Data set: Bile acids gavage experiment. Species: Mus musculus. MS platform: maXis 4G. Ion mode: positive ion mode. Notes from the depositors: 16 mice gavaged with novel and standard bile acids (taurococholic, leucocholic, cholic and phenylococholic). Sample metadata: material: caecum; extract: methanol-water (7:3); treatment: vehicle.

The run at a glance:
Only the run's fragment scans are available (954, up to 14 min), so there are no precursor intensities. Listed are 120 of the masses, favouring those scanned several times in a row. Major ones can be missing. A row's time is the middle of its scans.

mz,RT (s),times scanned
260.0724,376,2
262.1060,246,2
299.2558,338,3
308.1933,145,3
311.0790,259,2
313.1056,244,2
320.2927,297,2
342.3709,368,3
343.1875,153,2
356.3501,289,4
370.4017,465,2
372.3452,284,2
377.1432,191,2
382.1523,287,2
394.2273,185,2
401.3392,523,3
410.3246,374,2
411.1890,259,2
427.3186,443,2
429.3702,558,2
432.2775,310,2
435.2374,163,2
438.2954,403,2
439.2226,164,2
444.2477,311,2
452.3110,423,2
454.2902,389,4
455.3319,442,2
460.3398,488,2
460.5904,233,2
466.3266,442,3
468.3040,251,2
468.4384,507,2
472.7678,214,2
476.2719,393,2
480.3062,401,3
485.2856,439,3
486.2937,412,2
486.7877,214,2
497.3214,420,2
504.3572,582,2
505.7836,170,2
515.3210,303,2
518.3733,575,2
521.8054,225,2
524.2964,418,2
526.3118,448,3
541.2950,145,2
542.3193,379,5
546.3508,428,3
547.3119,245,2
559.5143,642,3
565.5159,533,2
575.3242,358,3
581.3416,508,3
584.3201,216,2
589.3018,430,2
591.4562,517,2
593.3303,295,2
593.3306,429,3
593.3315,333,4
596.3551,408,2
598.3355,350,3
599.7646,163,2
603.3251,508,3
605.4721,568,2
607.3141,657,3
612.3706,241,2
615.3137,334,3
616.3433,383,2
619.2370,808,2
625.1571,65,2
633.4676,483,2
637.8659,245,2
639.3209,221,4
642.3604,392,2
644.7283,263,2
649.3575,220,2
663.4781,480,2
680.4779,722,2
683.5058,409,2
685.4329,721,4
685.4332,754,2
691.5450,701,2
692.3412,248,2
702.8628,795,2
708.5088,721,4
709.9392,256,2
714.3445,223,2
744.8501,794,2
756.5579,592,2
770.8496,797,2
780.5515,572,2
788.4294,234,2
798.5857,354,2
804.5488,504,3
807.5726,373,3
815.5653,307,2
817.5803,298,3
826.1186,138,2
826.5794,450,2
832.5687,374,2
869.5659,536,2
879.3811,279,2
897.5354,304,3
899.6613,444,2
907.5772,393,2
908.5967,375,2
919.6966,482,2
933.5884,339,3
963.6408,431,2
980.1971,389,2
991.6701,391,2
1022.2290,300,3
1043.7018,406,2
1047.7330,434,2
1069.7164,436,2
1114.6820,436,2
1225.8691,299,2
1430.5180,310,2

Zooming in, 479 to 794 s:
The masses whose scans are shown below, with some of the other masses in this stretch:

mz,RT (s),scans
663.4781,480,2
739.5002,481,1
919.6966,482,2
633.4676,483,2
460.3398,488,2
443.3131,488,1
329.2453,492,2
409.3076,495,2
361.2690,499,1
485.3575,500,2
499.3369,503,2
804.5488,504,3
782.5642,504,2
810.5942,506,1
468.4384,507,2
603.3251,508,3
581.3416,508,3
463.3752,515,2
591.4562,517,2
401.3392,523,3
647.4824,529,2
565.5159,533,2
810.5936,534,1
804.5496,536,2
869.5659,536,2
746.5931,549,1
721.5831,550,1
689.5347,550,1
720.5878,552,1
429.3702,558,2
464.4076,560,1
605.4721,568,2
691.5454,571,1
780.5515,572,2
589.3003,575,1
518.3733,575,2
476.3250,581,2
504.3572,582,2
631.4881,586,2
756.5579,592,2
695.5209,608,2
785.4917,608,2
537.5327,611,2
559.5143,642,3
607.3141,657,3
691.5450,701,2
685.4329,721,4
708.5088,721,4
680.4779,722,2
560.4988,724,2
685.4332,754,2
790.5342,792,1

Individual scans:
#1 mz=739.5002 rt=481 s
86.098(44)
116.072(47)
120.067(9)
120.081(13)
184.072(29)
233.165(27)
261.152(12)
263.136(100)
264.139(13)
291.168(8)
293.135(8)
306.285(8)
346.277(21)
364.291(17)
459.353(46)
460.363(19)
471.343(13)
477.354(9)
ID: Ion C42H67N4O7+, likely [M+H]+ of C42H66N4O7; structure open.
Peak assignments:
- 86.098 C5H12N+
- 116.072 C5H10NO2+
- 120.067 C4H10NO3+
- 120.081 C8H10N+
- 184.072 C7H10N3O3+
- 233.165 C14H21N2O+
- 263.136 C9H19N4O5+
- 291.168 C11H23N4O5+
- 346.277 C22H36NO2+
- 460.363 C25H50NO6+
- 471.343 C25H47N2O6+
- 477.354 C24H49N2O7+

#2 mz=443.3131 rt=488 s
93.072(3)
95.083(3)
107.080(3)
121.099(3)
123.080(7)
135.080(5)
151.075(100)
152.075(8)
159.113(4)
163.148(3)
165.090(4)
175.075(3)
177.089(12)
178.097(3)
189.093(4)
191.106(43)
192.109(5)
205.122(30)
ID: Tentatively CC(=CCCC1(C)CCc2c(C)c(O)cc(C)c2O1)CCC=C(C)CCCC(C)C(=O)O or a related isomer (C28H42O4, [M+H]+). Class: Prenol lipids.
Peak assignments:
- 123.080 C8H11O+
- 135.080 C9H11O+
- 151.075 C9H11O2+
- 189.093 C12H13O2+
- 191.106 C12H15O2+
- 205.122 C13H17O2+
Chance of each structure for C28H42O4 [M+H]+:
- CC(=CCCC1(C)CCc2c(C)c(O)cc(C)c2O1)CCC=C(C)CCCC(C)C(=O)O, p=8%
- COc1cc(C)c2c(c1)CCC(C)(CCC=C(C)CCC=C(C)CCCC(C)C(=O)O)O2, p=8%
- CC(=CCCC1(C)CCc2cc(O)c(C)c(C)c2O1)CCC=C(C)CCCC(C)C(=O)O (in silico), p=7%
- COC(=O)C(C)CCCC(C)=CCCC(C)=CCCC1(C)CCc2cc(O)cc(C)c2O1, p=4%
- none of these, p=73%

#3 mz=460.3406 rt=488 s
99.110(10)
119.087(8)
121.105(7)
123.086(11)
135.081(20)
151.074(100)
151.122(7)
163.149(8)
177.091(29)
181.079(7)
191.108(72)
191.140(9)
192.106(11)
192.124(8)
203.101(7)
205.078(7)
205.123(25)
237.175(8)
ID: Elutes with scan 2, and the two masses fit one molecule, C28H42O4, as [M+H]+ there and [M+NH4]+ here. So this ion is probably C28H46NO4+.
Peak assignments:
- 135.081 C9H11O+
- 151.074 C9H11O2+
- 163.149 C12H19+
- 177.091 C11H13O2+
- 191.108 C12H15O2+
- 192.124 C8H18NO4+
- 205.123 C13H17O2+

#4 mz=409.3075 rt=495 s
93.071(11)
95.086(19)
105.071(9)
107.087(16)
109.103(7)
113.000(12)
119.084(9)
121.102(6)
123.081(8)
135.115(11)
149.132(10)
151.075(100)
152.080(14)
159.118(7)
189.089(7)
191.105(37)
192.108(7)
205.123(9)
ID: Ion formula probably C28H41O2+. This scan alone may not settle the call.
Peak assignments:
- 93.071 C7H9+
- 95.086 C7H11+
- 105.071 C8H9+
- 121.102 C9H13+
- 123.081 C8H11O+
- 149.132 C11H17+
- 151.075 C9H11O2+
- 159.118 C12H15+
- 205.123 C13H17O2+
Chance of each structure:
- 13'-Hydroxy-gamma-tocotrienol, CC(=CCCC(C)=CCCC(C)=CCCC1(C)CCc2cc(O)c(C)c(C)c2O1)CO as [M+H-H2O]+, p=10%
- CC(C)=CCCC(C)=CCCC(C)=CCCC(C)=CCC1=CC(=O)C(C)=C(C)C1=O as [M+H]+, p=6%
- none of these, p=84%

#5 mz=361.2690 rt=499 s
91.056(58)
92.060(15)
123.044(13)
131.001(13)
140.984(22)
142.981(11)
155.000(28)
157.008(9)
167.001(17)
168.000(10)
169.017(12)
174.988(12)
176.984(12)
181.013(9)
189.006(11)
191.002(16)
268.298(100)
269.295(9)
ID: Composition C21H38NaO3+; not identified further. This ion alone may not settle the call. Much of the strong signal is not assigned to this ion.

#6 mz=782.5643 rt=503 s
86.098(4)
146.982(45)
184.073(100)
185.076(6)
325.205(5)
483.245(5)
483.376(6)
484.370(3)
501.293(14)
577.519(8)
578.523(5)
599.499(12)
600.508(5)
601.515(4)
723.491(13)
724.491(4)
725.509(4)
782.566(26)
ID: Composition C42H82NNaO8P+; not identified further.
Peak assignments:
- 86.098 C5H12N+
- 146.982 C2H5NaO4P+
- 501.293 C24H47NaO7P+
- 723.491 C39H73NaO8P+ (C3H9N lost)
- 725.509 C39H75NaO8P+ (C3H7N lost)
- 782.566 C42H82NNaO8P+ precursor

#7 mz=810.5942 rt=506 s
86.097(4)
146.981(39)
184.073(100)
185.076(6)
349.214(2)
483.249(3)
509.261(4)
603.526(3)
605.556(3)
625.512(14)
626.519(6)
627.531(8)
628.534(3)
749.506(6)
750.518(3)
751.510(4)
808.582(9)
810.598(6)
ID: Ion C46H85NO8P+, likely [M+H]+ of C46H84NO8P; structure open. Class: Glycerophospholipids.
Peak assignments:
- 184.073 C5H15NO4P+
- 626.519 C40H68NO4+
- 810.598 C46H85NO8P+ precursor

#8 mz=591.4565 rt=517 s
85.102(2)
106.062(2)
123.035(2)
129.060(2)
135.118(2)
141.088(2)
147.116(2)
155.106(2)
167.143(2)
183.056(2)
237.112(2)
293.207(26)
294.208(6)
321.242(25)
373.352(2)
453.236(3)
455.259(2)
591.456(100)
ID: Small ions: 135.118 C10H15+, 85.102 C6H13+.

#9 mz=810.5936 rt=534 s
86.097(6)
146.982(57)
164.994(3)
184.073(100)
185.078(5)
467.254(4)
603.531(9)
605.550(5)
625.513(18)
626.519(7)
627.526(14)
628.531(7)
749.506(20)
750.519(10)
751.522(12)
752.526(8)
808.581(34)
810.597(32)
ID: Composition C44H86NNaO8P+; not identified further.
Peak assignments:
- 86.097 C5H12N+
- 146.982 C2H5NaO4P+
- 628.531 C38H71NNaO4+
- 751.522 C41H77NaO8P+ (C3H9N lost)
- 752.526 C40H76NNaO8P+ (C4H10 lost)
- 810.597 C44H86NNaO8P+ precursor

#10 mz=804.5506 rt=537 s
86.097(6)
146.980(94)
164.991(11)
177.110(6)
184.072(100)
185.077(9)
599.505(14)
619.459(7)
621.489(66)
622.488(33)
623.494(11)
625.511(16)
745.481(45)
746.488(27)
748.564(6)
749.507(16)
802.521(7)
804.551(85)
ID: Composition C44H80NNaO8P+; not identified further.
Peak assignments:
- 86.097 C5H12N+
- 164.991 C2H7NaO5P+
- 745.481 C41H71NaO8P+ (C3H9N lost)
- 804.551 C44H80NNaO8P+ precursor

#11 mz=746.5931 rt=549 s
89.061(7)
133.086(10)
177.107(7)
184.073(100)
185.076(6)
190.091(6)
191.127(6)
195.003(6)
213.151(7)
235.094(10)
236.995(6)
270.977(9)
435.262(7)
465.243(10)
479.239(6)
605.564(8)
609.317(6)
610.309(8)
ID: Small ions: 89.061 C4H9O2+.

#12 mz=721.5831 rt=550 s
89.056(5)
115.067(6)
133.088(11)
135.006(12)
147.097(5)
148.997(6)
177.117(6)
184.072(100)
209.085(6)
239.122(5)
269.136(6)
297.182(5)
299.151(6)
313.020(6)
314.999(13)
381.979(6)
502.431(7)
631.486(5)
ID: Ion C39H82N2O7P+, likely [M+NH4]+ of C39H78NO7P; structure open.
Peak assignments:
- 184.072 C5H15NO4P+

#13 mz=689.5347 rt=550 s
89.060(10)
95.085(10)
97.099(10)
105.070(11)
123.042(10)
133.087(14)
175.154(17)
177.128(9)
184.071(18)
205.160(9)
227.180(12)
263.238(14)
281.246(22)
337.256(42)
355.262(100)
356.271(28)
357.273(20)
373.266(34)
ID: Ion formula probably C42H73O7+. This scan alone may not settle the call.
Peak assignments:
- 95.085 C7H11+
- 105.070 C8H9+
- 177.128 C12H17O+
- 205.160 C14H21O+
- 227.180 C17H23+
- 263.238 C18H31O+
- 281.246 C18H33O2+
- 337.256 C24H33O+
- 355.262 C24H35O2+

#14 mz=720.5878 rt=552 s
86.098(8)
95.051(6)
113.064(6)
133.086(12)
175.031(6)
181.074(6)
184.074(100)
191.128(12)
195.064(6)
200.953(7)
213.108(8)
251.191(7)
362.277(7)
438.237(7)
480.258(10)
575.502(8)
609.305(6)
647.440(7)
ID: Level 3: PC O-32:0 | C40H82NO7P | [M+H]+.
Peak assignments:
- 184.074 C5H15NO4P+
- 191.128 C9H19O4+
- 575.502 C37H67O4+

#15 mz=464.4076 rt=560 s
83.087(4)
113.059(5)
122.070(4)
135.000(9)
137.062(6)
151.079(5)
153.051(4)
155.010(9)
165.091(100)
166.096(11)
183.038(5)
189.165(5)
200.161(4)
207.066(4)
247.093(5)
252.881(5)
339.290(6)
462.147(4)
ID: Ion formula probably C29H54NO3+.
Peak assignments:
- 165.091 C10H13O2+
- 189.165 C14H21+
- 339.290 C21H39O3+

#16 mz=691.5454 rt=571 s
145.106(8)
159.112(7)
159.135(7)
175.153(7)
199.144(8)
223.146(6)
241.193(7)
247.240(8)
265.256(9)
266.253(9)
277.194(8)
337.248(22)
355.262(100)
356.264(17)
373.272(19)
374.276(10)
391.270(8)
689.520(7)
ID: Ion C42H75O7+, likely [M+H]+ of C42H74O7; structure open. This scan alone may not settle the call.
Peak assignments:
- 277.194 C21H25+
- 355.262 C24H35O2+
- 373.272 C24H37O3+
- 391.270 C20H39O7+
Chance of each structure for C42H74O7 [M+H]+:
- CCCCCCC(O)CCCCCCCCCCC(=O)OC1CCC2(C)C(C1)CC(O)C1C2CC(O)C2(C)C(C(C)CCC(=O)O)CCC12 (in silico), p=12%
- CCCCCCC(CCCCCCCCCCC(=O)O)OC(=O)CCC(C)C1CCC2C3C(O)CC4CC(O)CCC4(C)C3CC(O)C12C (in silico), p=3%
- none of these, p=85%

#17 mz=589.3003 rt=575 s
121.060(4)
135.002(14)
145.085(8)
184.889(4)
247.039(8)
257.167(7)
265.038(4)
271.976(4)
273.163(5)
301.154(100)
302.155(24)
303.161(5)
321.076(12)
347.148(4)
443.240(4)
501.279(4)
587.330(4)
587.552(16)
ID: Ion C33H41N4O6+, likely [M+H]+ of C33H40N4O6; structure open. This scan alone may not settle the call.
Peak assignments:
- 145.085 C7H13O3+
- 257.167 C16H21N2O+
- 273.163 C21H21+
- 301.154 C17H21N2O3+
- 501.279 C31H37N2O4+ (C2H4N2O2 lost)
Chance of each structure for C33H40N4O6 [M+H]+:
- CCC1=C(C)C(=Cc2[nH]c(Cc3[nH]c(C=C4NC(=O)C(CC)=C4C)c(C)c3CCC(=O)O)c(CCC(=O)O)c2C)NC1=O, p=18%
- CCC1=C(C)C(=Cc2[nH]c(Cc3[nH]c(C=C4NC(=O)C(C)=C4CC)c(C)c3CCC(=O)O)c(CCC(=O)O)c2C)NC1=O, p=14%
- CCC1=C(C)C(=O)N=C1Cc1[nH]c(Cc2[nH]c(CC3=NC(=O)C(C)=C3CC)c(C)c2CCC(=O)O)c(CCC(=O)O)c1C, p=5%
- CCC1=C(C)C(=O)NC1=Cc1[nH]c(Cc2[nH]c(CC3=NC(=O)C(C)=C3CC)c(CCC(=O)O)c2C)c(C)c1CCC(=O)O, p=3%
- none of these, p=60%

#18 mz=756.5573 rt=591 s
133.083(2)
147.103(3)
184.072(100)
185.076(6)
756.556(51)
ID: Composition C42H79NO8P+; not identified further.

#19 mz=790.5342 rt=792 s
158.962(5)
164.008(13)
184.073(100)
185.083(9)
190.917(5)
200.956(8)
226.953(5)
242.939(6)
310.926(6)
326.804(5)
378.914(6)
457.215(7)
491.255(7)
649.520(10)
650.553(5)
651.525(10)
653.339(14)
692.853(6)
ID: Ion formula probably C45H77NO8P+.
Peak assignments:
- 184.073 C5H15NO4P+
- 491.255 C27H40O6P+
- 649.520 C43H69O4+
- 650.553 C43H72NO3+

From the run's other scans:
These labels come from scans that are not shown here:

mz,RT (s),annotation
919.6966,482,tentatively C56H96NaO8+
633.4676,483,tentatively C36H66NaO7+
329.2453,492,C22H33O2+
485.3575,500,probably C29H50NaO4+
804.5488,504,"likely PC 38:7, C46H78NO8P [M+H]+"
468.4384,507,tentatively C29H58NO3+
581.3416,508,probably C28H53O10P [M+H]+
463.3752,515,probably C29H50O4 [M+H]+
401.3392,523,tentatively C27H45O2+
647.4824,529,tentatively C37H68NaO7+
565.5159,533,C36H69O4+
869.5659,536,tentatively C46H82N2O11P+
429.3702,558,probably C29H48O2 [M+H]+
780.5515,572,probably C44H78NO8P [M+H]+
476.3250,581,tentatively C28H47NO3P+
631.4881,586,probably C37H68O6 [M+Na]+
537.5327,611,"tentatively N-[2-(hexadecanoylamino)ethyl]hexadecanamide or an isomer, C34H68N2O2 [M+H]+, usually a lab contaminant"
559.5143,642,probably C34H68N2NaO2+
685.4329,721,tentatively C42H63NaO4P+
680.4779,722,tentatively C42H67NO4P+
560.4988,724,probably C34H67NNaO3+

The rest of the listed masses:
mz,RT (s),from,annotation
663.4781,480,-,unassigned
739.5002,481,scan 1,probably C42H66N4O7 [M+H]+
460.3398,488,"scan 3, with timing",probably [M+NH4]+ of the molecule that gives 443.3131 (C28H42O4)
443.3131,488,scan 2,"tentatively CC(=CCCC1(C)CCc2c(C)c(O)cc(C)c2O1)CCC=C(C)CCCC(C)C(=O)O or an isomer, C28H42O4 [M+H]+"
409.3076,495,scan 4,tentatively C28H41O2+
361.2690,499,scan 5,probably C21H38NaO3+ (the spectrum may be mixed)
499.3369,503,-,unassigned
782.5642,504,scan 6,C42H82NNaO8P+
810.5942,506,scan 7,probably C46H84NO8P [M+H]+
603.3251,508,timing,probably [M+Na]+ of the molecule that gives 581.3416 (C28H53O10P)
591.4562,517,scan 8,unassigned
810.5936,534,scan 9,C44H86NNaO8P+
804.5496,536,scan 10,C44H80NNaO8P+
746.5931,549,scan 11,unassigned
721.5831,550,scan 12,probably C39H78NO7P [M+NH4]+
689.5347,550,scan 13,tentatively C42H73O7+
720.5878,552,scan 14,"PC O-32:0, C40H82NO7P [M+H]+"
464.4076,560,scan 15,tentatively C29H54NO3+
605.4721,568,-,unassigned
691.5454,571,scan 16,probably C42H74O7 [M+H]+
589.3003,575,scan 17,probably C33H40N4O6 [M+H]+
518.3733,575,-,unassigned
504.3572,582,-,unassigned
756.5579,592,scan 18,C42H79NO8P+
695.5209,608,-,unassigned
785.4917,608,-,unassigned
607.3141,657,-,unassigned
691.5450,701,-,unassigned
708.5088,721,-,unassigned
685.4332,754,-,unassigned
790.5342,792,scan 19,tentatively C45H77NO8P+

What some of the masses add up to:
- At 488 s, 2 masses probably come from one molecule, tentatively CC(=CCCC1(C)CCc2c(C)c(O)cc(C)c2O1)CCC=C(C)CCCC(C)C(=O)O or an isomer (C28H42O4): 443.3131 [M+H]+ and 460.3398 [M+NH4]+.
- At 508 s, 2 masses probably come from one molecule, C28H53O10P: 581.3416 [M+H]+ and 603.3251 [M+Na]+.